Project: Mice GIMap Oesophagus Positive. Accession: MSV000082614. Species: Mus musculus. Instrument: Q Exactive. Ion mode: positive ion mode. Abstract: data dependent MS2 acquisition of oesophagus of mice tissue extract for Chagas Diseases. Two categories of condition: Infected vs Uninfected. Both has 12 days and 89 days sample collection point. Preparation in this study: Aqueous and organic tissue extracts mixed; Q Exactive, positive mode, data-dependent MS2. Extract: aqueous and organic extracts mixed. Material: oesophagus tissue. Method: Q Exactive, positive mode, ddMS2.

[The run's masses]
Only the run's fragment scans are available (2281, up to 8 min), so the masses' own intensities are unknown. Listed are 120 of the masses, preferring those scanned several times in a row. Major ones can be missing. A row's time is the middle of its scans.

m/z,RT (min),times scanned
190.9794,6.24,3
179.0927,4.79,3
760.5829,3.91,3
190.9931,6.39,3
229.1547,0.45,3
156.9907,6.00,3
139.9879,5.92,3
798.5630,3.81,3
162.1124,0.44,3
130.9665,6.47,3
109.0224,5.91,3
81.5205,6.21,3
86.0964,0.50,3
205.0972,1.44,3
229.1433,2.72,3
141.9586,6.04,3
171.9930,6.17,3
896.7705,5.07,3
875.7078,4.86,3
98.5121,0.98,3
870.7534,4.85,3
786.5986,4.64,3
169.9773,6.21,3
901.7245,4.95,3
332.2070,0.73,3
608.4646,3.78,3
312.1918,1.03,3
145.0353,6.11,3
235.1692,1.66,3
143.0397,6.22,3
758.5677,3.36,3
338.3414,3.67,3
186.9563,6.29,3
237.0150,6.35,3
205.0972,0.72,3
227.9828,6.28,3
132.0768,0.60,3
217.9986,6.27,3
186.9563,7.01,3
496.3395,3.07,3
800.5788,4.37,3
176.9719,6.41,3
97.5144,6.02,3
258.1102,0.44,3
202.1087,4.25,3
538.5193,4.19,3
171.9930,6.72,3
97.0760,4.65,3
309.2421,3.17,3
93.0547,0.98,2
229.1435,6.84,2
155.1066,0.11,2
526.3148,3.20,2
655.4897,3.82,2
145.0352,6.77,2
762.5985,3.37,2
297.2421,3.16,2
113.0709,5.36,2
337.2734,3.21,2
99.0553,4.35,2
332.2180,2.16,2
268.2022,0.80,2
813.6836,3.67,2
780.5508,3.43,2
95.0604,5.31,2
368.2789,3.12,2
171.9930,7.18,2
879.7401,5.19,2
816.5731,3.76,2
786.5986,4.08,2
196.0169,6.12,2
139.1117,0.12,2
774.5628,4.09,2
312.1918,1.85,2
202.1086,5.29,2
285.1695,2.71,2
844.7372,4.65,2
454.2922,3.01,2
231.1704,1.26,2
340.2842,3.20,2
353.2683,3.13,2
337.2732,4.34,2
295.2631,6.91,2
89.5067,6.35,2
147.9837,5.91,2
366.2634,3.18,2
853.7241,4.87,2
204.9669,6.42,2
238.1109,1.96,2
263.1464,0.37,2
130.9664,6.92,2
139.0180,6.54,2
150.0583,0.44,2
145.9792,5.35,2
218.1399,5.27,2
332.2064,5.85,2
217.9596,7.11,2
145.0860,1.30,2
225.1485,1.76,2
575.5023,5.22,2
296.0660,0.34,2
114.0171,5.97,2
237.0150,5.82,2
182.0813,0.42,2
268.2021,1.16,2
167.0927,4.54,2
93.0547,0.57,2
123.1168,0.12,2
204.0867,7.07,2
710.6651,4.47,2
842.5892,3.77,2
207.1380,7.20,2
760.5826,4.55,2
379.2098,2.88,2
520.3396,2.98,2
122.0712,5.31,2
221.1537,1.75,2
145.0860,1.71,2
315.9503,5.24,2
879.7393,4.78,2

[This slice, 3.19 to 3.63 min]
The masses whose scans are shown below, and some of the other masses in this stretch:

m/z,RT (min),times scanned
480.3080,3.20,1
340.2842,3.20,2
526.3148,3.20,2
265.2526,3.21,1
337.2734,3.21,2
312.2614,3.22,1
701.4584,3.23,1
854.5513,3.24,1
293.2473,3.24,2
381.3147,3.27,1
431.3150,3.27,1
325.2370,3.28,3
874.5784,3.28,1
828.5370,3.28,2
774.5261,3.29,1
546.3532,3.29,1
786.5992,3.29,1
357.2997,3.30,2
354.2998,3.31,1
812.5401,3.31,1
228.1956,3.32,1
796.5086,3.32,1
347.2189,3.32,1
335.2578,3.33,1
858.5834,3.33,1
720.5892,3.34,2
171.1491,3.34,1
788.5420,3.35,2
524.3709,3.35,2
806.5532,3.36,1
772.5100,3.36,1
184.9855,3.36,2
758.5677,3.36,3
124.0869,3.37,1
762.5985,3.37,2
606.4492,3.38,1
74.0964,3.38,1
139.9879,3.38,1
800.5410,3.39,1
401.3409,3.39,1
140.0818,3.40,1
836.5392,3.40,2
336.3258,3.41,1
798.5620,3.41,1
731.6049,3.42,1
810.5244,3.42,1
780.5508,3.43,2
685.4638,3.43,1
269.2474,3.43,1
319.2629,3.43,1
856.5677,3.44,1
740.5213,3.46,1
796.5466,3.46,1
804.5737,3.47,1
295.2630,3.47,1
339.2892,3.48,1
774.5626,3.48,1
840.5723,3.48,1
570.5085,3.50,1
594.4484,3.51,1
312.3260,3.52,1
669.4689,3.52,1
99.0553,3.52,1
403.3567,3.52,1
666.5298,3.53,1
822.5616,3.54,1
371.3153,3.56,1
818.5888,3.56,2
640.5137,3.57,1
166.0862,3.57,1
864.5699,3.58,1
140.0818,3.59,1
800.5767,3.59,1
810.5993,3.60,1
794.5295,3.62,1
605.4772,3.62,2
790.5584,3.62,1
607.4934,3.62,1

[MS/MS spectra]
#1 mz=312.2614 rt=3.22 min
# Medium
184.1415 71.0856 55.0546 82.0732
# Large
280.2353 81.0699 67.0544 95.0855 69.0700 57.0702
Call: The ion is C19H35O3+. What was isolated is the M+1 isotope of that ion.

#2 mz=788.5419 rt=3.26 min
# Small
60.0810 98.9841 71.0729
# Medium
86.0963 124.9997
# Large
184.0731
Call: Likely the lipid PS 36:2 (C42H78NO10P, [M+H]+).
Peak assignments: 184.0731 C5H15NO4P+; 124.9997 C2H6O4P+; 98.9841 H4O4P+; 86.0963 C5H12N+; 60.0810 C3H10N+

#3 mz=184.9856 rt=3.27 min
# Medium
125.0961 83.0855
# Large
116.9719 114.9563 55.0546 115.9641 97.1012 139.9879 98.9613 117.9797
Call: Likely inorganic or metal-containing ion. A better scan would help confirm this.

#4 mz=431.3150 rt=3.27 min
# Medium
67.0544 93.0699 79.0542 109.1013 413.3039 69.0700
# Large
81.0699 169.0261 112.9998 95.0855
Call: Tentative composition C27H43O4+.
Peak assignments: 413.3039 C27H41O3+ (loss of H2O); 109.1013 C8H13+; 95.0855 C7H11+; 93.0699 C7H9+; 81.0699 C6H9+; 79.0542 C6H7+; 69.0700 C5H9+; 67.0544 C5H7+

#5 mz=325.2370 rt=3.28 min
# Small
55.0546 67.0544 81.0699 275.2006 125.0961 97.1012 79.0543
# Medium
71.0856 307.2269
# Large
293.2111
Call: Tentatively the lipid FA 18:3;O2 methyl ester (C19H32O4, [M+H]+).
Peak assignments: 307.2269 C19H31O3+ (loss of H2O); 293.2111 C18H29O3+ (loss of CH4O); 275.2006 C18H27O2+; 125.0961 C8H13O+; 97.1012 C7H13+; 81.0699 C6H9+; 79.0543 C6H7+; 71.0856 C5H11+; 67.0544 C5H7+; 55.0546 C4H7+

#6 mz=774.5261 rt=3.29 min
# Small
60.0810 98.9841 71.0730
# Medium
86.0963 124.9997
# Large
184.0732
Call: Small ions: 86.0963 C5H12N+, 60.0810 C3H10N+. Formula: undetermined. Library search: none.

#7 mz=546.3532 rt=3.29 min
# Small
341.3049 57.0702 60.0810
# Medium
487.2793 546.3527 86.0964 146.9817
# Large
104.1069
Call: Likely formula C26H54NO7P ([M+Na]+, ion C26H54NNaO7P+). Class: Glycerophospholipids.
Peak assignments: 546.3527 C26H54NNaO7P+ (precursor); 487.2793 C23H45NaO7P+ (loss of C3H9N); 341.3049 C21H41O3+; 146.9817 C2H5NaO4P+; 104.1069 C5H14NO+; 86.0964 C5H12N+; 60.0810 C3H10N+; 57.0702 C4H9+

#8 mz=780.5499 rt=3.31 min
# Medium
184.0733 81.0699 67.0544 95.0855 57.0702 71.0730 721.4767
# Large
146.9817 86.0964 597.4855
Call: Likely formula C42H80NO8P ([M+Na]+, ion C42H80NNaO8P+). Class: Glycerophospholipids.
Peak assignments: 721.4767 C39H71NaO8P+ (loss of C3H9N); 146.9817 C2H5NaO4P+; 95.0855 C7H11+; 86.0964 C5H12N+; 81.0699 C6H9+; 67.0544 C5H7+; 57.0702 C4H9+

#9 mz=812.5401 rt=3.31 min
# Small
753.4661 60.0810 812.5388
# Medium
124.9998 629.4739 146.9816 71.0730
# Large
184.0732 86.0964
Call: Likely formula C44H78NO10P ([M+H]+, ion C44H79NO10P+). Class: Glycerophospholipids.
Peak assignments: 812.5388 C44H79NO10P+ (precursor); 629.4739 C32H70O9P+ (loss of C12H9NO); 184.0732 C5H15NO4P+; 124.9998 C2H6O4P+; 86.0964 C5H12N+; 60.0810 C3H10N+

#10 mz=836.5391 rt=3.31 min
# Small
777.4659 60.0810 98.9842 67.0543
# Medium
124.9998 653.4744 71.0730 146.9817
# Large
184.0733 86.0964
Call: Tentative composition C44H80NNaO10P+. A better scan would help confirm this.
Peak assignments: 777.4659 C41H71NaO10P+ (loss of C3H9N); 146.9817 C2H5NaO4P+; 86.0964 C5H12N+; 67.0543 C5H7+; 60.0810 C3H10N+

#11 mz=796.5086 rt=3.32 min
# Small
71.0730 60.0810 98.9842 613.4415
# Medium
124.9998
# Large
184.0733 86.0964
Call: Small ions: 86.0964 C5H12N+, 60.0810 C3H10N+. Formula: undetermined. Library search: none.

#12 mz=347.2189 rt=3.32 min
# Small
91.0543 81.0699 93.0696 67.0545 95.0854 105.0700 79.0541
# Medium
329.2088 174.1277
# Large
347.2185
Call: Tentative composition C19H32NaO4+.
Peak assignments: 347.2185 C19H32NaO4+ (precursor); 329.2088 C19H30NaO3+ (loss of H2O); 105.0700 C8H9+; 95.0854 C7H11+; 93.0696 C7H9+; 91.0543 C7H7+; 81.0699 C6H9+; 79.0541 C6H7+; 67.0545 C5H7+

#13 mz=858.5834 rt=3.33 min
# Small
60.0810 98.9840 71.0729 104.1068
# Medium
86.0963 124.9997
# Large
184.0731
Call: Tentative composition C46H85NO11P+. Class: Glycerophospholipids.
Peak assignments: 184.0731 C5H15NO4P+; 124.9997 C2H6O4P+; 104.1068 C5H14NO+; 98.9840 H4O4P+; 86.0963 C5H12N+; 60.0810 C3H10N+

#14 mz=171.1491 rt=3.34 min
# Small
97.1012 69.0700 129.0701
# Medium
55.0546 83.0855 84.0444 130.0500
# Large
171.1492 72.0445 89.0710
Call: Likely formula C9H18N2O ([M+H]+, ion C9H19N2O+).
Possible structures for C9H18N2O [M+H]+ (probability): 3-Cyclohexyl-1,1-dimethylurea, CN(C)C(=O)NC1CCCCC1 (31%); none of these (69%)
Peak assignments: 171.1492 C9H19N2O+ (precursor); 97.1012 C7H13+ (loss of C2H6N2O); 89.0710 C3H9N2O+ (loss of C6H10); 84.0444 C4H6NO+ (loss of C5H13N); 83.0855 C6H11+ (loss of C3H8N2O); 72.0445 C3H6NO+ (loss of C6H13N); 69.0700 C5H9+ (loss of C4H10N2O); 55.0546 C4H7+ (loss of C5H12N2O)

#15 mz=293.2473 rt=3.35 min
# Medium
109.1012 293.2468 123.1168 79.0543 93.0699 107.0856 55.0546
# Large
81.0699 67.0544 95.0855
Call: Tentatively the lipid FA 18:3 methyl ester (C19H32O2, [M+H]+).
Peak assignments: 293.2468 C19H33O2+ (precursor); 123.1168 C9H15+ (loss of C10H18O2); 109.1012 C8H13+ (loss of C11H20O2); 107.0856 C8H11+ (loss of C11H22O2); 95.0855 C7H11+ (loss of C12H22O2); 93.0699 C7H9+; 81.0699 C6H9+; 79.0543 C6H7+; 67.0544 C5H7+; 55.0546 C4H7+

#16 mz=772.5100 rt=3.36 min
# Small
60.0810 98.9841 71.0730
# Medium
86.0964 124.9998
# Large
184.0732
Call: Tentative composition C41H75NO10P+. Class: Glycerophospholipids.
Peak assignments: 184.0732 C5H15NO4P+; 124.9998 C2H6O4P+; 98.9841 H4O4P+; 86.0964 C5H12N+; 60.0810 C3H10N+

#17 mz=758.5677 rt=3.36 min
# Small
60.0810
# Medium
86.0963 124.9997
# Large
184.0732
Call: Elutes with scan 8, and together they fit one molecule, C42H80NO8P, as [M+Na]+ there and [M+H]+ here. phosphatidylcholine; PC 34:2; C42H80NO8P; [M+H]+.
Peak assignments: 184.0732 C5H15NO4P+; 124.9997 C2H6O4P+; 86.0963 C5H12N+; 60.0810 C3H10N+

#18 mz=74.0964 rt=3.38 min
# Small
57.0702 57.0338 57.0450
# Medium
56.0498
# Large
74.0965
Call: Tentative composition C4H12N+.

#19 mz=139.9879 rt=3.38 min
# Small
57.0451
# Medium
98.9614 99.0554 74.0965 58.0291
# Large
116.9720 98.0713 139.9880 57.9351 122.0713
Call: Likely inorganic or metal-containing ion. A better scan would help confirm this.

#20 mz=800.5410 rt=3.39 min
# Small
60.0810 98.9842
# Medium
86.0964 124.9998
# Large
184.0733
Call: Likely formula C43H78NO10P ([M+H]+, ion C43H79NO10P+). Class: Glycerophospholipids.
Peak assignments: 184.0733 C5H15NO4P+; 124.9998 C2H6O4P+; 98.9842 H4O4P+; 86.0964 C5H12N+; 60.0810 C3H10N+

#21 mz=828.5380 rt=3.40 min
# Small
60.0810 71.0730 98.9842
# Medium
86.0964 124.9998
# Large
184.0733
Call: Tentative composition C44H79NO11P+. Class: Glycerophospholipids.
Peak assignments: 184.0733 C5H15NO4P+; 124.9998 C2H6O4P+; 98.9842 H4O4P+; 86.0964 C5H12N+; 60.0810 C3H10N+

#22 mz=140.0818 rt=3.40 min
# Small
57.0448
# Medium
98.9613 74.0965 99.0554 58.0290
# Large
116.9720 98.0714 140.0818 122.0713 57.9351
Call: Likely formula C6H9N3O ([M+H]+, ion C6H10N3O+).

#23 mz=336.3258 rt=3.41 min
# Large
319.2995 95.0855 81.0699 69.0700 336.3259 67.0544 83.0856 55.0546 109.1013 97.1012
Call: Tentatively the lipid FA 22:2 amide (C22H41NO, [M+H]+).
Peak assignments: 336.3259 C22H42NO+ (precursor); 319.2995 C22H39O+ (loss of NH3); 109.1013 C8H13+; 97.1012 C7H13+; 95.0855 C7H11+; 83.0856 C6H11+; 81.0699 C6H9+; 69.0700 C5H9+; 67.0544 C5H7+; 55.0546 C4H7+

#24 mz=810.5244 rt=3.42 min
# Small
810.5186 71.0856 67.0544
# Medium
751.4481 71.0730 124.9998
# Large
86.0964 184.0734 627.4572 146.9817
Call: Appears at about the same time as scan 2, and the two masses fit one molecule, C42H78NO10P, as [M+H]+ there and [M+Na]+ here. Likely the lipid PS 36:2 (C42H78NO10P, [M+Na]+). This ion alone may not settle the call.
Peak assignments: 810.5186 C42H78NNaO10P+ (precursor); 146.9817 C2H5NaO4P+; 86.0964 C5H12N+; 71.0856 C5H11+; 67.0544 C5H7+

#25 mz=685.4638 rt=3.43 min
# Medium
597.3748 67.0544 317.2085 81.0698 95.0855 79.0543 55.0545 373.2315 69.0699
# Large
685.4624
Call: Small ions: 95.0855 C7H11+, 81.0698 C6H9+, 79.0543 C6H7+, 69.0699 C5H9+, 67.0544 C5H7+, 55.0545 C4H7+. Formula candidates: C39H66NaO8+, score 0.15. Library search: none.

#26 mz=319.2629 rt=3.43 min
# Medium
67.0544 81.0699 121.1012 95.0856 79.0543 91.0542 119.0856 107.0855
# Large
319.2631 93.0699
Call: Tentatively the lipid FA 20:3;O methyl ester (C21H36O3, [M+H-H2O]+).
Peak assignments: 319.2631 C21H35O2+ (precursor); 121.1012 C9H13+ (loss of C12H22O2); 119.0856 C9H11+; 107.0855 C8H11+; 95.0856 C7H11+; 93.0699 C7H9+; 91.0542 C7H7+; 81.0699 C6H9+; 79.0543 C6H7+; 67.0544 C5H7+

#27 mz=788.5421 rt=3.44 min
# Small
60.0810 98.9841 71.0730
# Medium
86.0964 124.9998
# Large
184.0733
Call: Likely the lipid PS 36:2 (C42H78NO10P, [M+H]+).
Peak assignments: 184.0733 C5H15NO4P+; 124.9998 C2H6O4P+; 98.9841 H4O4P+; 86.0964 C5H12N+; 60.0810 C3H10N+

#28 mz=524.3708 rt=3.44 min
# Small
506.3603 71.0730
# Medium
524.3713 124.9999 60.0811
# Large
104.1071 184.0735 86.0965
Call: Elutes with scan 7, and the two masses fit one molecule, C26H54NO7P, as [M+Na]+ there and [M+H]+ here. [M+H]+ of LPC 18:0, C26H54NO7P (rule-based lipid annotation). Branching and the place of the chain on the backbone are not determined.
Peak assignments: 524.3713 C26H55NO7P+ (precursor); 506.3603 C26H53NO6P+ (loss of H2O); 184.0735 C5H15NO4P+; 124.9999 C2H6O4P+; 104.1071 C5H14NO+; 86.0965 C5H12N+; 60.0811 C3H10N+

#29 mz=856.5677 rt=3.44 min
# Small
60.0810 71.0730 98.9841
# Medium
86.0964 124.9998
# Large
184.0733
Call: Small ions: 86.0964 C5H12N+, 60.0810 C3H10N+. Formula: undetermined. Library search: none.

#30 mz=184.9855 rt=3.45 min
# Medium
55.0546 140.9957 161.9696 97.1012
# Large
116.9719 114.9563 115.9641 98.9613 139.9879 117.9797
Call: Likely inorganic or metal-containing ion.

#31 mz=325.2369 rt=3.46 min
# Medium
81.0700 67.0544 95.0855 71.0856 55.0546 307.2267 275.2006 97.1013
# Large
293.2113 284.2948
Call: Likely formula C19H32O4 ([M+H]+, ion C19H33O4+).
Peak assignments: 307.2267 C19H31O3+ (loss of H2O); 293.2113 C18H29O3+ (loss of CH4O); 275.2006 C18H27O2+; 97.1013 C7H13+; 95.0855 C7H11+; 81.0700 C6H9+; 71.0856 C5H11+; 67.0544 C5H7+; 55.0546 C4H7+

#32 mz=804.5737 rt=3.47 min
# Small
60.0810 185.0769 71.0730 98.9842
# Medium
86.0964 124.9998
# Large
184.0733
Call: Tentative composition C43H83NO10P+.
Peak assignments: 184.0733 C5H15NO4P+; 124.9998 C2H6O4P+; 98.9842 H4O4P+; 86.0964 C5H12N+; 60.0810 C3H10N+

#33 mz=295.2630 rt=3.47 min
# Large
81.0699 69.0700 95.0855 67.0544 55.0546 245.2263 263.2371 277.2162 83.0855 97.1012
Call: Tentatively the lipid FA 18:1;O methyl ester (C19H36O3, [M+H-H2O]+).
Peak assignments: 263.2371 C18H31O+ (loss of CH4O); 245.2263 C18H29+; 97.1012 C7H13+ (loss of C12H22O2); 95.0855 C7H11+; 83.0855 C6H11+; 81.0699 C6H9+; 69.0700 C5H9+; 67.0544 C5H7+; 55.0546 C4H7+

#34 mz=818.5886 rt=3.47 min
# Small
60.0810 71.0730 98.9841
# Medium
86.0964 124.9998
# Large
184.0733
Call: Tentatively the lipid PC 36:2;O2 (C44H84NO10P, [M+H]+).
Peak assignments: 184.0733 C5H15NO4P+; 124.9998 C2H6O4P+; 98.9841 H4O4P+; 86.0964 C5H12N+; 60.0810 C3H10N+

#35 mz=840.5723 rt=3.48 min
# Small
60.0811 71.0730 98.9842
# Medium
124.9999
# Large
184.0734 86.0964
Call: Comes out with scan 34, and the two masses fit one molecule, C44H84NO10P, as [M+H]+ there and [M+Na]+ here. So this ion is probably C44H84NNaO10P+.
Peak assignments: 86.0964 C5H12N+; 60.0811 C3H10N+

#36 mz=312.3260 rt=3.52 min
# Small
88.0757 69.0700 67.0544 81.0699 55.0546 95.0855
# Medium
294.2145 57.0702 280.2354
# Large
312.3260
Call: The ion is C20H42NO+. Class: Fatty Acyls. A better scan would help confirm this.
Peak assignments: 312.3260 C20H42NO+ (precursor); 95.0855 C7H11+; 88.0757 C4H10NO+; 81.0699 C6H9+; 69.0700 C5H9+; 67.0544 C5H7+; 57.0702 C4H9+; 55.0546 C4H7+

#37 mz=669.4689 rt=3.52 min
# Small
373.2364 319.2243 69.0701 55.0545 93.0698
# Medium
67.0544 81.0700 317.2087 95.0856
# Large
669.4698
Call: Small ions: 95.0856 C7H11+, 93.0698 C7H9+, 81.0700 C6H9+, 69.0701 C5H9+, 67.0544 C5H7+, 55.0545 C4H7+. Formula candidates: C39H66NaO7+, score 0.14. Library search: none.

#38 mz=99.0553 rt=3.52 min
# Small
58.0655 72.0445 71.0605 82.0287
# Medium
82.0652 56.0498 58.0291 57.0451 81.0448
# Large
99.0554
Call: The ion is C4H7N2O+.
Peak assignments: 99.0554 C4H7N2O+ (precursor); 82.0287 C4H4NO+ (loss of NH3); 81.0448 C4H5N2+ (loss of H2O); 72.0445 C3H6NO+ (loss of HCN); 71.0605 C3H7N2+ (loss of CO); 58.0291 C2H4NO+ (loss of C2H3N); 57.0451 C2H5N2+ (loss of C2H2O); 56.0498 C3H6N+ (loss of HNCO)

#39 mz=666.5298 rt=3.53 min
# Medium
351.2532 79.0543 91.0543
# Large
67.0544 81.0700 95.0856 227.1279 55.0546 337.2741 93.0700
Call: Tentative composition C39H72NO7+. This ion alone may not settle the call.
Peak assignments: 351.2532 C21H35O4+; 337.2741 C21H37O3+; 227.1279 C12H19O4+; 95.0856 C7H11+; 93.0700 C7H9+; 91.0543 C7H7+; 81.0700 C6H9+; 79.0543 C6H7+; 67.0544 C5H7+; 55.0546 C4H7+

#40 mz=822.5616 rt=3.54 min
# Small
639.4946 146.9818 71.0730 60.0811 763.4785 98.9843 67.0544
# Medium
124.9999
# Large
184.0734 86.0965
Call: Tentative composition C44H82NNaO9P+. This ion alone may not settle the call.
Peak assignments: 146.9818 C2H5NaO4P+; 86.0965 C5H12N+; 67.0544 C5H7+; 60.0811 C3H10N+

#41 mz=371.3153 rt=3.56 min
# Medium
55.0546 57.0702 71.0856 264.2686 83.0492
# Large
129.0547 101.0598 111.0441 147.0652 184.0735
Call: Small ions: 147.0652 C6H11O4+, 129.0547 C6H9O3+, 111.0441 C6H7O2+, 101.0598 C5H9O2+, 83.0492 C5H7O+, 71.0856 C5H11+, 57.0702 C4H9+, 55.0546 C4H7+. Formula: undetermined. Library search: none.

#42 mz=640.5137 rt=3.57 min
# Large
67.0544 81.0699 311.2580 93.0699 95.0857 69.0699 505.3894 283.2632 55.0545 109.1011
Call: Likely formula C37H66O7 ([M+NH4]+, ion C37H70NO7+).
Possible structures for C37H66O7 [M+NH4]+ (probability): Bullatacin, CCCCCCCCCCC(O)C1CCC(C2CCC(C(O)CCCCCCCCCCC(O)CC3=CC(C)OC3=O)O2)O1 (11%); Bullatacinone, CCCCCCCCCCC(O)C1CCC(C2CCC(C(O)CCCCCCCCCCC3CC(CC(C)=O)C(=O)O3)O2)O1 (8%); CCCCCCCCCCC(O)C1CCC(C2CCC(C(O)C(O)CCCCCCCCCCCC3=CC(C)OC3=O)O2)O1 (5%); none of these (76%)
Peak assignments: 311.2580 C19H35O3+; 283.2632 C18H35O2+; 109.1011 C8H13+; 95.0857 C7H11+; 93.0699 C7H9+; 81.0699 C6H9+; 69.0699 C5H9+; 67.0544 C5H7+; 55.0545 C4H7+

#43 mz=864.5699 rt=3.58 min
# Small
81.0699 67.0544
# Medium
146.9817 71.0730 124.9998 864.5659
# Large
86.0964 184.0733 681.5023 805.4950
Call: Tentative composition C46H84NNaO10P+.
Peak assignments: 864.5659 C46H84NNaO10P+ (precursor); 681.5023 C43H70O4P+; 146.9817 C2H5NaO4P+; 86.0964 C5H12N+; 81.0699 C6H9+; 67.0544 C5H7+

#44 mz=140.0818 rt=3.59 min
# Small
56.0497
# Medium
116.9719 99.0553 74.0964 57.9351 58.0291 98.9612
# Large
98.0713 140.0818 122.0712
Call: Likely formula C6H9N3O ([M+H]+, ion C6H10N3O+).
Peak assignments: 140.0818 C6H10N3O+ (precursor); 122.0712 C6H8N3+ (loss of H2O); 99.0553 C4H7N2O+ (loss of C2H3N); 98.0713 C4H8N3+ (loss of C2H2O); 58.0291 C2H4NO+ (loss of C4H6N2); 56.0497 C3H6N+ (loss of C3H4N2O)

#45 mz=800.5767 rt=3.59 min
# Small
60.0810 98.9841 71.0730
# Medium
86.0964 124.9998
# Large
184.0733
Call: Comes out with scan 34, and the two masses fit one molecule, C44H84NO10P, as [M+H]+ there and [M+H-H2O]+ here. So this ion is probably C44H83NO9P+.
Peak assignments: 184.0733 C5H15NO4P+; 124.9998 C2H6O4P+; 98.9841 H4O4P+; 86.0964 C5H12N+; 60.0810 C3H10N+

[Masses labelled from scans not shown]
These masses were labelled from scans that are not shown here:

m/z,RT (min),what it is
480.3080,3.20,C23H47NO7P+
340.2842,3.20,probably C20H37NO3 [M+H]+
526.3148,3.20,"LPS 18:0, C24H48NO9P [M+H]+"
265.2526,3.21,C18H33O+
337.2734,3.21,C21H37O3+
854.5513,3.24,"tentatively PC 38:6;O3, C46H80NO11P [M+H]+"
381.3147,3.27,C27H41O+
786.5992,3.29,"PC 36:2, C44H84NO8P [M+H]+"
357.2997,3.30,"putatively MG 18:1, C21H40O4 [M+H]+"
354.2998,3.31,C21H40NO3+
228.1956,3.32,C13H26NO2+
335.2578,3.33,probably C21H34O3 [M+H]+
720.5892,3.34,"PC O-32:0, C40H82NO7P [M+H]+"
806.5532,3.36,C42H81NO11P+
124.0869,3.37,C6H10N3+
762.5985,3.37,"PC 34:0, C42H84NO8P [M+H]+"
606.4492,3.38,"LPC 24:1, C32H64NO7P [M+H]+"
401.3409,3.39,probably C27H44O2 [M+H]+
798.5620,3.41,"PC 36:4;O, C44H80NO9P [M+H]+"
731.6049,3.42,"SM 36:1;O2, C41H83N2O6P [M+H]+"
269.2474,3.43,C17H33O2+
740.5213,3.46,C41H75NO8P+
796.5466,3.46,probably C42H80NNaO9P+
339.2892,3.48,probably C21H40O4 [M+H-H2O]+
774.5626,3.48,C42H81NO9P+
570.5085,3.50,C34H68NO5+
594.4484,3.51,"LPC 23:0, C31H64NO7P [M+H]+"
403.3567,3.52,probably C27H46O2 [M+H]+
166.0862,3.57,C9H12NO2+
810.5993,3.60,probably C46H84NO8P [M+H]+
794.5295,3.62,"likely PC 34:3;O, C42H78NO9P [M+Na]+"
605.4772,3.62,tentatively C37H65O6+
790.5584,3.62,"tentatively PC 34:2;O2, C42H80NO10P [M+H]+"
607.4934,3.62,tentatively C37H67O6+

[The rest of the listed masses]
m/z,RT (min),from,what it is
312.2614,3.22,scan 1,perhaps an isotope peak of C19H35O3+
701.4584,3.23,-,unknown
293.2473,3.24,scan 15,"tentatively FA 18:3 methyl ester, C19H32O2 [M+H]+"
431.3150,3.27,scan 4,tentatively C27H43O4+
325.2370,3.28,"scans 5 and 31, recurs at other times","tentatively FA 18:3;O2 methyl ester, C19H32O4 [M+H]+ (perhaps background, or a peak's tail)"
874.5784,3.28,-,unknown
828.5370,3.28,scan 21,tentatively C44H79NO11P+
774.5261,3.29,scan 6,unknown
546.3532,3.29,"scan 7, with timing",probably [M+Na]+ of the molecule that gives 524.3709 (LPC 18:0)
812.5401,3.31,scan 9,probably C44H78NO10P [M+H]+
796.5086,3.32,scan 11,unknown
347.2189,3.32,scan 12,tentatively C19H32NaO4+
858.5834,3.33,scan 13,tentatively C46H85NO11P+
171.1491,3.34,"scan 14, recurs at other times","probably C9H18N2O [M+H]+ (perhaps background, or a peak's tail)"
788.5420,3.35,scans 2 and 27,"likely PS 36:2, C42H78NO10P [M+H]+"
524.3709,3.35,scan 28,"LPC 18:0, C26H54NO7P [M+H]+"
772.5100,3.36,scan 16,tentatively C41H75NO10P+
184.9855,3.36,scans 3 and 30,probably an inorganic or metal-containing ion
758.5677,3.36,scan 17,"PC 34:2, C42H80NO8P [M+H]+"
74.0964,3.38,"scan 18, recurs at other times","tentatively C4H12N+ (perhaps background, or a peak's tail)"
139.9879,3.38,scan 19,probably an inorganic or metal-containing ion
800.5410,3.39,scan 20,probably C43H78NO10P [M+H]+
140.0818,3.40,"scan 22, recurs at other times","probably C6H9N3O [M+H]+ (perhaps background, or a peak's tail)"
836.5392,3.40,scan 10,tentatively C44H80NNaO10P+
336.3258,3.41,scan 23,"tentatively FA 22:2 amide, C22H41NO [M+H]+, usually a lab contaminant"
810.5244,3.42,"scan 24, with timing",probably [M+Na]+ of the molecule that gives 788.5420 (likely PS 36:2)
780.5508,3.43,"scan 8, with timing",probably [M+Na]+ of the molecule that gives 758.5677 (PC 34:2)
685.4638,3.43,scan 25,unknown
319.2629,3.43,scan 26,"tentatively FA 20:3;O methyl ester, C21H36O3 [M+H-H2O]+"
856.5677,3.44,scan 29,unknown
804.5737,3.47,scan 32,tentatively C43H83NO10P+
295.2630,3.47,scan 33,"tentatively FA 18:1;O methyl ester, C19H36O3 [M+H-H2O]+"
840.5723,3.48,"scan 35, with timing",probably [M+Na]+ of the molecule that gives 818.5888 (tentatively PC 36:2;O2)
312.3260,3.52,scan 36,probably C20H42NO+
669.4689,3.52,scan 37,unknown
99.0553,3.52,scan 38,C4H7N2O+
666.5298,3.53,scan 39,tentatively C39H72NO7+
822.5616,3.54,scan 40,tentatively C44H82NNaO9P+
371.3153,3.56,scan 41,unknown
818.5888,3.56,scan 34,"tentatively PC 36:2;O2, C44H84NO10P [M+H]+"
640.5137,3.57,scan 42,probably C37H66O7 [M+NH4]+
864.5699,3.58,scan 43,tentatively C46H84NNaO10P+
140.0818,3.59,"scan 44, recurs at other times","probably C6H9N3O [M+H]+ (perhaps background, or a peak's tail)"
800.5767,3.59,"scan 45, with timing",probably [M+H-H2O]+ of the molecule that gives 818.5888 (tentatively PC 36:2;O2)

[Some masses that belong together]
- At 3.35 min, 2 masses probably come from one molecule, likely PS 36:2 (C42H78NO10P): 788.5420 [M+H]+ and 810.5244 [M+Na]+.
- At 3.35 min, 2 masses probably come from one molecule, LPC 18:0 (C26H54NO7P): 524.3709 [M+H]+ and 546.3532 [M+Na]+.
- At 3.36 min, 2 masses probably come from one molecule, PC 34:2 (C42H80NO8P): 758.5677 [M+H]+ and 780.5508 [M+Na]+.
- At 3.56 min, 3 masses probably come from one molecule, tentatively PC 36:2;O2 (C44H84NO10P): 818.5888 [M+H]+, 840.5723 [M+Na]+ and 800.5767 [M+H-H2O]+.